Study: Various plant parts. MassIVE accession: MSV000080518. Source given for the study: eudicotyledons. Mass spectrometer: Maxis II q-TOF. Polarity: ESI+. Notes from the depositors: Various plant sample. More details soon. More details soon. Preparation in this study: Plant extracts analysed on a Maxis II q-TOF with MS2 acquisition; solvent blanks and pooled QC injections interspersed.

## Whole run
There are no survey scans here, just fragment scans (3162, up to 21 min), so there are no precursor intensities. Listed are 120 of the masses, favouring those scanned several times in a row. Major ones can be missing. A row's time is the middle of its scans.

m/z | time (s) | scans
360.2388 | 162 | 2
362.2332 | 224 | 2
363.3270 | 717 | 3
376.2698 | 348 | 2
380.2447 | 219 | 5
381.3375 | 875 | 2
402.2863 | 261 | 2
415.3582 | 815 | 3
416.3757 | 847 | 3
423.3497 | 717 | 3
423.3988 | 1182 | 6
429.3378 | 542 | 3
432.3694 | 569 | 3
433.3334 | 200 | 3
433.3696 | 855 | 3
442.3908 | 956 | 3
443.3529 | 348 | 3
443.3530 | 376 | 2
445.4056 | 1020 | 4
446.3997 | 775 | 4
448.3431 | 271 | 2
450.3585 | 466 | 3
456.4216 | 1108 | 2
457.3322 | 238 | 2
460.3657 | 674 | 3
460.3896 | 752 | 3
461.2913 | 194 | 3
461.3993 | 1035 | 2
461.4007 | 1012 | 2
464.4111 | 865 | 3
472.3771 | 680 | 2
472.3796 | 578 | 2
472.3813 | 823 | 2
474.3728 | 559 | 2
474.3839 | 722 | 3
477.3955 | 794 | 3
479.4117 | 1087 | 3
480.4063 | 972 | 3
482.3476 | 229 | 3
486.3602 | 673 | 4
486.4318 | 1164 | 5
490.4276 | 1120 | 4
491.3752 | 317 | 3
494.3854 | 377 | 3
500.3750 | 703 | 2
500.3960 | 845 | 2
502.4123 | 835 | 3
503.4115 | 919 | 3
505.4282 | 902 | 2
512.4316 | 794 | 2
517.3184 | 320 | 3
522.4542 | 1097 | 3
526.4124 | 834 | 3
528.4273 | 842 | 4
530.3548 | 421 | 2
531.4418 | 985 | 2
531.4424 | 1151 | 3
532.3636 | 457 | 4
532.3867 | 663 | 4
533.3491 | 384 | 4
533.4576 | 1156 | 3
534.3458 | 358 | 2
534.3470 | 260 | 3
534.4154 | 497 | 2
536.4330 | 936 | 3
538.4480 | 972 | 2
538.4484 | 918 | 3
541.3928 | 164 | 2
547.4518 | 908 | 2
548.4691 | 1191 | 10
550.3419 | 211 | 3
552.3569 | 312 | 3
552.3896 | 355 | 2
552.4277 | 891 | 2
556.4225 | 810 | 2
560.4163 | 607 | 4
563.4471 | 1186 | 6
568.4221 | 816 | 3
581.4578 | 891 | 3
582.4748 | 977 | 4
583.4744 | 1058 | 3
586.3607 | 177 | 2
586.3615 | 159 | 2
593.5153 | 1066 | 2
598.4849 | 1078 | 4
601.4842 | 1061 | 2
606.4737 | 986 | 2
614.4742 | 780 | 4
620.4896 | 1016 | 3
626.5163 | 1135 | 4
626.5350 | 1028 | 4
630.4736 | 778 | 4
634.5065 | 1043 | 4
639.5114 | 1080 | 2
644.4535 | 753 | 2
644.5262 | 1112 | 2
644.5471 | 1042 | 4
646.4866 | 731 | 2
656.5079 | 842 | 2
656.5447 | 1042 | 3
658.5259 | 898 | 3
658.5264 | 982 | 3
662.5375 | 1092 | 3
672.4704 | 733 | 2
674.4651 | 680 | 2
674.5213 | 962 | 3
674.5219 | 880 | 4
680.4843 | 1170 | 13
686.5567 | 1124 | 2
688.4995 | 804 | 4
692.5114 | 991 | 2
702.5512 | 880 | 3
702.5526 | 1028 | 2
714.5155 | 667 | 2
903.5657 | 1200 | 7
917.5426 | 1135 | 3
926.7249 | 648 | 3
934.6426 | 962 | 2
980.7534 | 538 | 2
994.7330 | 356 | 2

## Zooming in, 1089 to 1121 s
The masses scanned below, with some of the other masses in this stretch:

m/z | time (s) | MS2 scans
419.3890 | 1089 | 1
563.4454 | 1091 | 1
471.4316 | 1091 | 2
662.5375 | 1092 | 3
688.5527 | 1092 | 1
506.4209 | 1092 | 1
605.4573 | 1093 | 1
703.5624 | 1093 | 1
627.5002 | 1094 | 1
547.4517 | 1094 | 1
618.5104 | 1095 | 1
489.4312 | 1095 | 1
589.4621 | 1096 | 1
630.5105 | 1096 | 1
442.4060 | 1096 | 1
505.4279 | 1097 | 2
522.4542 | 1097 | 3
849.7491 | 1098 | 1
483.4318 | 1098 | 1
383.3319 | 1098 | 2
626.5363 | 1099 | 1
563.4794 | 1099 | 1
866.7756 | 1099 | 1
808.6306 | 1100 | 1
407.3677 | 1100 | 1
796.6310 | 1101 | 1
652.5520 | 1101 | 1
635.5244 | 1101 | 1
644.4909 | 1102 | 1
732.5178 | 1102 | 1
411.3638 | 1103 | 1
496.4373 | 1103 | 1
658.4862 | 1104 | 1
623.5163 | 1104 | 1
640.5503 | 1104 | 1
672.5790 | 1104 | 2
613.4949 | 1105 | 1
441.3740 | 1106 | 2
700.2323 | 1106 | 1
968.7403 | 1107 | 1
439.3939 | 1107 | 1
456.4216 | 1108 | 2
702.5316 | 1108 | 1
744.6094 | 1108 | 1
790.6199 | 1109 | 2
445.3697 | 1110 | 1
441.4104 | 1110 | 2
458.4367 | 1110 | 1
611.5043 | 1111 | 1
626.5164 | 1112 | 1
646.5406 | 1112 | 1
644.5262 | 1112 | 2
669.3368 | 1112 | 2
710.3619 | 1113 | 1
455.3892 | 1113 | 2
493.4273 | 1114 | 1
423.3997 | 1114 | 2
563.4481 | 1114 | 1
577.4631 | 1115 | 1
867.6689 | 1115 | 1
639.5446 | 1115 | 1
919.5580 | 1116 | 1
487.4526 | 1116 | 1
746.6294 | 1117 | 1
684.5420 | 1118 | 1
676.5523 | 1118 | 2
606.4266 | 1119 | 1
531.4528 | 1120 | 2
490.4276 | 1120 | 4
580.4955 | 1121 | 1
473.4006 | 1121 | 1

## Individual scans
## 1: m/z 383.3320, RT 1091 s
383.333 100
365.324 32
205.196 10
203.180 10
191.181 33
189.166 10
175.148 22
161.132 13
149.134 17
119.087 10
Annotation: Ion formula C27H43O+; adduct and structure open.
Peak assignments:
  m/z 383.333 C27H43O+ precursor
  m/z 365.324 C27H41+
  m/z 205.196 C15H25+
  m/z 203.180 C15H23+
  m/z 191.181 C14H23+
  m/z 119.087 C9H11+

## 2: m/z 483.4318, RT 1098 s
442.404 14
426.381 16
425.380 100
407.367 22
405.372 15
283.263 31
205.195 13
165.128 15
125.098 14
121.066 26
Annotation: Best ion formula, uncertain: C32H55N2O+.
Peak assignments:
  m/z 442.404 C30H52NO+
  m/z 425.380 C30H49O+
  m/z 407.367 C30H47+
  m/z 205.195 C15H25+
  m/z 165.128 C11H17O+
  m/z 125.098 C8H13O+
  m/z 121.066 C8H9O+

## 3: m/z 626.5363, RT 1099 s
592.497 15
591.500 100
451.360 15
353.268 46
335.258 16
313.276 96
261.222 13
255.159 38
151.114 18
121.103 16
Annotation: Neutral losses: H2O + NH3 to 591.500. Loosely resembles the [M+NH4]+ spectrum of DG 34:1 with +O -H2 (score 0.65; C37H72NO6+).

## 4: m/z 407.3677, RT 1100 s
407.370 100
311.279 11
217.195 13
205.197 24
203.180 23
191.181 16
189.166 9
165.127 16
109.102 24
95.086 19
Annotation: Ion formula C30H47+; adduct and structure open.
Peak assignments:
  m/z 407.370 C30H47+ precursor
  m/z 217.195 C16H25+
  m/z 205.197 C15H25+
  m/z 203.180 C15H23+
  m/z 191.181 C14H23+
  m/z 189.166 C14H21+
  m/z 109.102 C8H13+
  m/z 95.086 C7H11+

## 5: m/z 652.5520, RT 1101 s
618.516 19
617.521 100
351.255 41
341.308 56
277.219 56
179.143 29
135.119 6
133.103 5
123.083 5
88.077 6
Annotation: Best ion formula, uncertain: C39H74NO6+.
Peak assignments:
  m/z 618.516 C38H68NO5+
  m/z 617.521 C39H69O5+
  m/z 351.255 C21H35O4+
  m/z 341.308 C21H41O3+
  m/z 277.219 C18H29O2+
  m/z 179.143 C12H19O+

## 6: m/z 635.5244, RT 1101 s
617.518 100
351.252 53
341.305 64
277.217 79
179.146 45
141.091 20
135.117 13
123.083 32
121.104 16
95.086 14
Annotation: Best ion formula, uncertain: C39H71O6+.
Peak assignments:
  m/z 617.518 C39H69O5+
  m/z 351.252 C21H35O4+
  m/z 341.305 C21H41O3+
  m/z 277.217 C18H29O2+
  m/z 141.091 C8H13O2+
  m/z 95.086 C7H11+

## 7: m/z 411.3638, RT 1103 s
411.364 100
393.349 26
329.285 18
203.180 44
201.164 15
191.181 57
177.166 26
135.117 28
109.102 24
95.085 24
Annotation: Ion formula C29H47O+; adduct and structure open.
Peak assignments:
  m/z 411.364 C29H47O+ precursor
  m/z 329.285 C23H37O+
  m/z 203.180 C15H23+
  m/z 201.164 C15H21+
  m/z 191.181 C14H23+
  m/z 109.102 C8H13+
  m/z 95.085 C7H11+

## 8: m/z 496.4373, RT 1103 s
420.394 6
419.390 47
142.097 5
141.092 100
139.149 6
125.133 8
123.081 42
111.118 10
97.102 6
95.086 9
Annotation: Ion C30H58NO4+, likely [M+NH4]+ of C30H54O4; structure open.
Peak assignments:
  m/z 419.390 C28H51O2+
  m/z 141.092 C8H13O2+
  m/z 139.149 C10H19+
  m/z 125.133 C9H17+
  m/z 123.081 C8H11O+
  m/z 111.118 C8H15+
  m/z 97.102 C7H13+
  m/z 95.086 C7H11+

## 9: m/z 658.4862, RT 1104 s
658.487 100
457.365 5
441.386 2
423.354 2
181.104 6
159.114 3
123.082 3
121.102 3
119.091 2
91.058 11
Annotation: By mass alone: 123.082 C8H11O+.

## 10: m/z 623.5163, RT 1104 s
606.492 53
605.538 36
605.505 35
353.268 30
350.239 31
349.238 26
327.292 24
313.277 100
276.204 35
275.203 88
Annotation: Neutral losses: NH3 to 606.492, H2O to 605.505.

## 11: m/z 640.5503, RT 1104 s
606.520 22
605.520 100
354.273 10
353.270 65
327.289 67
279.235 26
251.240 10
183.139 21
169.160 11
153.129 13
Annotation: Ion C38H74NO6+, likely [M+NH4]+ of C38H70O6; structure open. Likely class: Glycerolipids.
Peak assignments:
  m/z 606.520 C38H70O5+•
  m/z 605.520 C38H69O5+
  m/z 353.270 C21H37O4+
  m/z 327.289 C20H39O3+
  m/z 183.139 C11H19O2+
  m/z 169.160 C11H21O+
  m/z 153.129 C10H17O+

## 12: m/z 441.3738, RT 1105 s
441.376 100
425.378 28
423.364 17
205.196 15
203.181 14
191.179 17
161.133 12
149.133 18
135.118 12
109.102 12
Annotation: Ion formula C30H49O2+; adduct and structure open.
Peak assignments:
  m/z 441.376 C30H49O2+ precursor
  m/z 423.364 C30H47O+
  m/z 205.196 C15H25+
  m/z 203.181 C15H23+
  m/z 191.179 C14H23+
  m/z 109.102 C8H13+

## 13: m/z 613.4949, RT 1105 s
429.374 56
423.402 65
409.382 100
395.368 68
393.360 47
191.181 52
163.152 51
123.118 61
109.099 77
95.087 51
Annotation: By mass alone: 95.087 C7H11+.

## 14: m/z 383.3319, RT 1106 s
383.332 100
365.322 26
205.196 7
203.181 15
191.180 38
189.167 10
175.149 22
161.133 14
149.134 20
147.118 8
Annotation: Ion formula C27H43O+; adduct and structure open.
Peak assignments:
  m/z 383.332 C27H43O+ precursor
  m/z 365.322 C27H41+
  m/z 205.196 C15H25+
  m/z 203.181 C15H23+
  m/z 191.180 C14H23+

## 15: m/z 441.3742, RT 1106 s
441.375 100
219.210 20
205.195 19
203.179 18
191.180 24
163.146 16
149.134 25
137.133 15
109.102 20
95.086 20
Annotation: Ion formula C30H49O2+; adduct and structure open.
Peak assignments:
  m/z 441.375 C30H49O2+ precursor
  m/z 205.195 C15H25+
  m/z 203.179 C15H23+
  m/z 191.180 C14H23+
  m/z 137.133 C10H17+
  m/z 109.102 C8H13+
  m/z 95.086 C7H11+

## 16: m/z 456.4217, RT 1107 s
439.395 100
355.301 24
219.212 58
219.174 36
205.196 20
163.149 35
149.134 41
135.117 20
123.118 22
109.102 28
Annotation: Ion C31H54NO+, likely [M+NH4]+ of C31H50O; structure open.
Peak assignments:
  m/z 439.395 C31H51O+
  m/z 355.301 C25H39O+
  m/z 219.212 C16H27+
  m/z 219.174 C15H23O+
  m/z 205.196 C15H25+
  m/z 109.102 C8H13+

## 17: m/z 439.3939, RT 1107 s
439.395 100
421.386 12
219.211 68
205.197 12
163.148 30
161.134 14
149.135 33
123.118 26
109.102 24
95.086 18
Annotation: Appears at about the same time as scan 16, and the two masses fit one molecule, C31H50O, as [M+NH4]+ there and [M+H]+ here. So this ion is probably C31H51O+.
Peak assignments:
  m/z 439.395 C31H51O+ precursor
  m/z 421.386 C31H49+
  m/z 219.211 C16H27+
  m/z 205.197 C15H25+
  m/z 109.102 C8H13+
  m/z 95.086 C7H11+

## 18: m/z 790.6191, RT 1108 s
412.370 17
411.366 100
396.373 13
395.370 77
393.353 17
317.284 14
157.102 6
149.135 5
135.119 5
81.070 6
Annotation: By mass alone: 157.102 C12H13+, 81.070 C6H9+.

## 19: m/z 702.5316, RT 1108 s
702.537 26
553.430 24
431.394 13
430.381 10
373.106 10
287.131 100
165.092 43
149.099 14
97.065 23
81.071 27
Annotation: By mass alone: 81.071 C6H9+.

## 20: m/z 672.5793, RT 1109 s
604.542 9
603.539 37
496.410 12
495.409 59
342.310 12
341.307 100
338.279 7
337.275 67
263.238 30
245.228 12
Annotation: Best ion formula, uncertain: C39H78NO7+.
Peak assignments:
  m/z 341.307 C21H41O3+
  m/z 337.275 C21H37O3+
  m/z 263.238 C18H31O+
  m/z 245.228 C18H29+

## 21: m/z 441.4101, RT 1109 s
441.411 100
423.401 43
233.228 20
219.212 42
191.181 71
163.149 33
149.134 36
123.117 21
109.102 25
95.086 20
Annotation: Ion formula C31H53O+; adduct and structure open. Likely class: Prenol lipids.
Peak assignments:
  m/z 441.411 C31H53O+ precursor
  m/z 423.401 C31H51+
  m/z 233.228 C17H29+
  m/z 219.212 C16H27+
  m/z 191.181 C14H23+
  m/z 109.102 C8H13+
  m/z 95.086 C7H11+

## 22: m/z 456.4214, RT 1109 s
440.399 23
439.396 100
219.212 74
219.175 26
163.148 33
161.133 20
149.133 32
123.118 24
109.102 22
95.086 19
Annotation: Ion C31H54NO+, likely [M+NH4]+ of C31H50O; structure open.
Peak assignments:
  m/z 439.396 C31H51O+
  m/z 219.212 C16H27+
  m/z 219.175 C15H23O+
  m/z 109.102 C8H13+
  m/z 95.086 C7H11+

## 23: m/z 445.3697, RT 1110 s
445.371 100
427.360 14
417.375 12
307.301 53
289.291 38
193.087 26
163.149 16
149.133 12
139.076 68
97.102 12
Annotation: Ion formula C29H49O3+; adduct and structure open.
Peak assignments:
  m/z 445.371 C29H49O3+ precursor
  m/z 427.360 C29H47O2+
  m/z 417.375 C28H49O2+
  m/z 307.301 C21H39O+
  m/z 289.291 C21H37+
  m/z 193.087 C11H13O3+
  m/z 139.076 C8H11O2+
  m/z 97.102 C7H13+

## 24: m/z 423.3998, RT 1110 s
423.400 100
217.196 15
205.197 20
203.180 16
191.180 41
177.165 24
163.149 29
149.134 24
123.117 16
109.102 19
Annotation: Best ion formula, uncertain: C31H51+.
Peak assignments:
  m/z 423.400 C31H51+ precursor
  m/z 217.196 C16H25+
  m/z 205.197 C15H25+
  m/z 203.180 C15H23+
  m/z 191.180 C14H23+
  m/z 177.165 C13H21+
  m/z 109.102 C8H13+

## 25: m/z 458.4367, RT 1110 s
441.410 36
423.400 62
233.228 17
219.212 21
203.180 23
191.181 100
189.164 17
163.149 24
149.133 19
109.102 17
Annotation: Ion formula C31H56NO+; adduct and structure open.
Peak assignments:
  m/z 441.410 C31H53O+
  m/z 423.400 C31H51+
  m/z 233.228 C17H29+
  m/z 219.212 C16H27+
  m/z 203.180 C15H23+
  m/z 191.181 C14H23+
  m/z 189.164 C14H21+
  m/z 109.102 C8H13+

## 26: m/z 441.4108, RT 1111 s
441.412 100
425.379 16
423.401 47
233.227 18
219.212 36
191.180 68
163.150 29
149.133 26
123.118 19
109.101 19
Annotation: Ion formula C31H53O+; adduct and structure open. Likely class: Prenol lipids.
Peak assignments:
  m/z 441.412 C31H53O+ precursor
  m/z 425.379 C30H49O+
  m/z 423.401 C31H51+
  m/z 233.227 C17H29+
  m/z 219.212 C16H27+
  m/z 191.180 C14H23+
  m/z 109.101 C8H13+

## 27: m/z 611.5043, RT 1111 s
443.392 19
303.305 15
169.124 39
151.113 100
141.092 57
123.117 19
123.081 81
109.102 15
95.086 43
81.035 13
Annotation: Best ion formula, uncertain: C40H67O4+.
Peak assignments:
  m/z 443.392 C30H51O2+
  m/z 303.305 C22H39+
  m/z 169.124 C10H17O2+
  m/z 151.113 C10H15O+
  m/z 141.092 C8H13O2+
  m/z 123.081 C8H11O+
  m/z 109.102 C8H13+
  m/z 95.086 C7H11+
  m/z 81.035 C5H5O+

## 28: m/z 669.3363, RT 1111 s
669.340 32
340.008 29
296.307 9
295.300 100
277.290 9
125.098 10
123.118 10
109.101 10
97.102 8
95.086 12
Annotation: By mass alone: 109.101 C8H13+, 97.102 C7H13+, 95.086 C7H11+.

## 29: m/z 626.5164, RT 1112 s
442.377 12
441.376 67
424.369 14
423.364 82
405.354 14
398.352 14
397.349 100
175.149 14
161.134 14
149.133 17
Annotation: Ion C40H68NO4+, likely [M+NH4]+ of C40H64O4; structure open.
Peak assignments:
  m/z 441.376 C30H49O2+
  m/z 423.364 C30H47O+
  m/z 405.354 C30H45+
  m/z 397.349 C28H45O+

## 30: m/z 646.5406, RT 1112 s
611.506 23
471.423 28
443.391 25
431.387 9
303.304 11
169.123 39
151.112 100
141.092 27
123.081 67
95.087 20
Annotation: Neutral losses: H2O + NH3 to 611.506. Candidate ion formulas, none certain: C40H72NO5+ 0.77. If right, neutral C40H68O5, [M+NH4]+. Assuming C40H72NO5+: fragment formulas: 611.506 C40H67O4+, 471.423 C32H55O2+, 443.391 C30H51O2+, 303.304 C22H39+, 169.123 C10H17O2+, 151.112 C10H15O+, 141.092 C8H13O2+, 123.081 C8H11O+, 95.087 C7H11+.

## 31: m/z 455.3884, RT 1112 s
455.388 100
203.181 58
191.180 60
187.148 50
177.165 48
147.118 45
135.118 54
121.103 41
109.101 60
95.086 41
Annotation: Ion C31H51O2+, likely [M+H]+ of C31H50O2; structure open.
Peak assignments:
  m/z 455.388 C31H51O2+ precursor
  m/z 203.181 C15H23+
  m/z 191.180 C14H23+
  m/z 187.148 C14H19+
  m/z 177.165 C13H21+
  m/z 109.101 C8H13+
  m/z 95.086 C7H11+

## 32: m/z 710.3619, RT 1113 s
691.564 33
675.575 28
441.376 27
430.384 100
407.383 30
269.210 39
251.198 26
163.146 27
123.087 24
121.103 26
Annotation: Unknown.

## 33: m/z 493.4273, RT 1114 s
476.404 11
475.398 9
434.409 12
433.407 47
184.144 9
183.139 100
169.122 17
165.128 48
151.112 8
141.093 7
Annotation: Best ion formula, uncertain: C31H57O4+.
Peak assignments:
  m/z 433.407 C29H53O2+
  m/z 183.139 C11H19O2+
  m/z 169.122 C10H17O2+
  m/z 165.128 C11H17O+
  m/z 151.112 C10H15O+

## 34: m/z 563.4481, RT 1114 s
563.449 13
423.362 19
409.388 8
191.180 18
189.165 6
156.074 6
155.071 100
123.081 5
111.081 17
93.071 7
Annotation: Candidate ion formulas, none certain: C38H59O3+ 0.56. If right, neutral C38H58O3, [M+H]+. Assuming C38H59O3+: peaks explained: 423.362 C30H47O+, 191.180 C14H23+, 189.165 C14H21+, 155.071 C8H11O3+, 123.081 C8H11O+, 111.081 C7H11O+, 93.071 C7H9+.

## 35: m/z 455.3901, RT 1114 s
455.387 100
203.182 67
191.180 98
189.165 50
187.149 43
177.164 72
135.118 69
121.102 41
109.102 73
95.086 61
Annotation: Ion formula C31H51O2+; adduct and structure open.
Peak assignments:
  m/z 455.387 C31H51O2+ precursor
  m/z 191.180 C14H23+
  m/z 189.165 C14H21+
  m/z 187.149 C14H19+
  m/z 177.164 C13H21+
  m/z 109.102 C8H13+
  m/z 95.086 C7H11+

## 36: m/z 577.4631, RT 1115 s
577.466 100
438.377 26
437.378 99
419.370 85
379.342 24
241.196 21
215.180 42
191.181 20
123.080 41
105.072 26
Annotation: Best ion formula, uncertain: C39H61O3+. This ion alone may not settle the call.
Peak assignments:
  m/z 577.466 C39H61O3+ precursor
  m/z 437.378 C31H49O+
  m/z 419.370 C31H47+
  m/z 241.196 C18H25+
  m/z 215.180 C16H23+
  m/z 191.181 C14H23+

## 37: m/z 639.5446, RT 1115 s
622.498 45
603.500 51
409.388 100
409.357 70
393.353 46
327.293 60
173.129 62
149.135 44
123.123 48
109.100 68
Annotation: No confident match or formula.

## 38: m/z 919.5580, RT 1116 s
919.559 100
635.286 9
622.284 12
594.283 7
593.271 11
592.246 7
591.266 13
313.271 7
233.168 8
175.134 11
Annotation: No confident match or formula.

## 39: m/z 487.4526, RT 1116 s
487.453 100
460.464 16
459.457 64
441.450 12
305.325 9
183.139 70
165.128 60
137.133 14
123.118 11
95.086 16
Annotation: Best ion formula, uncertain: C33H59O2+.
Peak assignments:
  m/z 487.453 C33H59O2+ precursor
  m/z 459.457 C32H59O+
  m/z 441.450 C32H57+
  m/z 183.139 C11H19O2+
  m/z 165.128 C11H17O+
  m/z 137.133 C10H17+
  m/z 95.086 C7H11+

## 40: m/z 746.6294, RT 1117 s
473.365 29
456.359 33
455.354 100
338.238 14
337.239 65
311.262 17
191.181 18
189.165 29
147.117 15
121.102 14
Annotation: Ion C46H84NO6+, likely [M+NH4]+ of C46H80O6; structure open.
Peak assignments:
  m/z 473.365 C30H49O4+
  m/z 337.239 C20H33O4+
  m/z 311.262 C22H33N+•
  m/z 191.181 C14H23+
  m/z 189.165 C14H21+

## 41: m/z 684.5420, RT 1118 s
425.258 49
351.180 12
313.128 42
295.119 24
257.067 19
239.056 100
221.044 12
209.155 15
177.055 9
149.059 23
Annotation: Best ion formula, uncertain: C39H74NO8+.
Peak assignments:
  m/z 351.180 C19H27O6+
  m/z 313.128 C15H21O7+
  m/z 295.119 C15H19O6+
  m/z 257.067 C11H13O7+
  m/z 239.056 C11H11O6+
  m/z 221.044 C11H9O5+
  m/z 209.155 C13H21O2+
  m/z 177.055 C10H9O3+
  m/z 149.059 C9H9O2+

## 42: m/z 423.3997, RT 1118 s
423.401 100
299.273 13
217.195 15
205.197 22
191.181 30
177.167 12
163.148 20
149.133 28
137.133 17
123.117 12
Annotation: Best ion formula, uncertain: C31H51+.
Peak assignments:
  m/z 423.401 C31H51+ precursor
  m/z 299.273 C22H35+
  m/z 217.195 C16H25+
  m/z 205.197 C15H25+
  m/z 191.181 C14H23+
  m/z 137.133 C10H17+

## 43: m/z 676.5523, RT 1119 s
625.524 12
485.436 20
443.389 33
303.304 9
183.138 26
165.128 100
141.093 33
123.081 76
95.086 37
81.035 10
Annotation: Best ion formula, uncertain: C41H74NO6+.
Peak assignments:
  m/z 485.436 C33H57O2+
  m/z 443.389 C30H51O2+
  m/z 303.304 C22H39+
  m/z 183.138 C11H19O2+
  m/z 165.128 C11H17O+
  m/z 141.093 C8H13O2+
  m/z 123.081 C8H11O+
  m/z 95.086 C7H11+
  m/z 81.035 C5H5O+

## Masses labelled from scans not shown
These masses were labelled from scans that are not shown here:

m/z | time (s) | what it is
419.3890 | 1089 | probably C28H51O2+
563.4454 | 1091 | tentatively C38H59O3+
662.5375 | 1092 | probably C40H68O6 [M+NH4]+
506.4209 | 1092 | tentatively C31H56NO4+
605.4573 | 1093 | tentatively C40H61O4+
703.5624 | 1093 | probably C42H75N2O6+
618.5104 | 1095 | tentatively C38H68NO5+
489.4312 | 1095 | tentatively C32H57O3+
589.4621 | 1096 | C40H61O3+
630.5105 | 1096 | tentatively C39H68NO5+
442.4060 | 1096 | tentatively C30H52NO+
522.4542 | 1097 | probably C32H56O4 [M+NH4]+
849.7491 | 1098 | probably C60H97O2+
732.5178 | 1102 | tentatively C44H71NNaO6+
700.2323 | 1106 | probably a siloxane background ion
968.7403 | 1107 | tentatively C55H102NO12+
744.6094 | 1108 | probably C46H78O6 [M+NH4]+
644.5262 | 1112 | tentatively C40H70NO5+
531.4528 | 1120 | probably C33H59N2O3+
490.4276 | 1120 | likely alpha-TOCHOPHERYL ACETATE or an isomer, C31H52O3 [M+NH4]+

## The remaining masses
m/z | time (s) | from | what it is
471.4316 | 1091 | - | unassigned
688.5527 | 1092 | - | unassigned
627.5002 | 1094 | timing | probably [M+H-H2O]+ of the molecule that gives 662.5375 (C40H68O6)
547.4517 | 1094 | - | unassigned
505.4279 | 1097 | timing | probably [M+H]+ of the molecule that gives 522.4542 (C32H56O4)
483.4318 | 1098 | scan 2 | tentatively C32H55N2O+
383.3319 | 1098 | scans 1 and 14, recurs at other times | C27H43O+ (perhaps background, or a peak's tail)
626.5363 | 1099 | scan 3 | unassigned
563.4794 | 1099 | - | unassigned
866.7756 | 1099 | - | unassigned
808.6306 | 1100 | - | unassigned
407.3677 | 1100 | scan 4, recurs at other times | C30H47+ (perhaps background, or a peak's tail)
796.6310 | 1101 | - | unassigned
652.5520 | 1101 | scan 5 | tentatively C39H74NO6+
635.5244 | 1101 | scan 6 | tentatively C39H71O6+
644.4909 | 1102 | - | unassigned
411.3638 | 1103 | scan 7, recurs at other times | C29H47O+ (perhaps background, or a peak's tail)
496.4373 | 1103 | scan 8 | probably C30H54O4 [M+NH4]+
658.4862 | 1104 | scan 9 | unassigned
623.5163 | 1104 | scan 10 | unassigned
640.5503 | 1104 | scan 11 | probably C38H70O6 [M+NH4]+
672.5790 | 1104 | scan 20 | tentatively C39H78NO7+
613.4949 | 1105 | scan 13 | unassigned
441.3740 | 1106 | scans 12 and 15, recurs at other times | C30H49O2+ (perhaps background, or a peak's tail)
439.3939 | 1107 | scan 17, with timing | probably [M+H]+ of the molecule that gives 456.4216 (C31H50O)
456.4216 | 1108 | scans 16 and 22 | probably C31H50O [M+NH4]+
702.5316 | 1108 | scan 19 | unassigned
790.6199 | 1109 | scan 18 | unassigned
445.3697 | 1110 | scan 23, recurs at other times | C29H49O3+ (perhaps background, or a peak's tail)
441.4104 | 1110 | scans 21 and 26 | C31H53O+
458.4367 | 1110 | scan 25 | C31H56NO+
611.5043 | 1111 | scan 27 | tentatively C40H67O4+
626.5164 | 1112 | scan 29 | probably C40H64O4 [M+NH4]+
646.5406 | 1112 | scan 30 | unassigned
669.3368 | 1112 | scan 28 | unassigned
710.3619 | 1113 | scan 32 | unassigned
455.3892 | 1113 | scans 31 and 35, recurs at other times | probably C31H50O2 [M+H]+ (perhaps background, or a peak's tail)
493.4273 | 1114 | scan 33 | tentatively C31H57O4+
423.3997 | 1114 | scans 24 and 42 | tentatively C31H51+
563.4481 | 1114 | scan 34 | unassigned
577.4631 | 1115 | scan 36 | tentatively C39H61O3+
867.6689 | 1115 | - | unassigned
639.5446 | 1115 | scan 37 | unassigned
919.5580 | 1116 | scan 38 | unassigned
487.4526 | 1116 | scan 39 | tentatively C33H59O2+
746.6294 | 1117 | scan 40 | probably C46H80O6 [M+NH4]+
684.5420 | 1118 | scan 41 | tentatively C39H74NO8+
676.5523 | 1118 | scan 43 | tentatively C41H74NO6+
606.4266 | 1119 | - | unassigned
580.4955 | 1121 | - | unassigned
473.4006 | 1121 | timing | probably [M+H]+ of the molecule that gives 490.4276 (likely alpha-TOCHOPHERYL ACETATE or an isomer)

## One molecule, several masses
- At 1092 s, 2 masses probably come from one molecule, C40H68O6: 662.5375 [M+NH4]+ and 627.5002 [M+H-H2O]+.
- At 1097 s, 2 masses probably come from one molecule, C32H56O4: 522.4542 [M+NH4]+ and 505.4279 [M+H]+.
- At 1108 s, 2 masses probably come from one molecule, C31H50O: 456.4216 [M+NH4]+ and 439.3939 [M+H]+.
- At 1120 s, 2 masses probably come from one molecule, likely alpha-TOCHOPHERYL ACETATE or an isomer (C31H52O3): 490.4276 [M+NH4]+ and 473.4006 [M+H]+.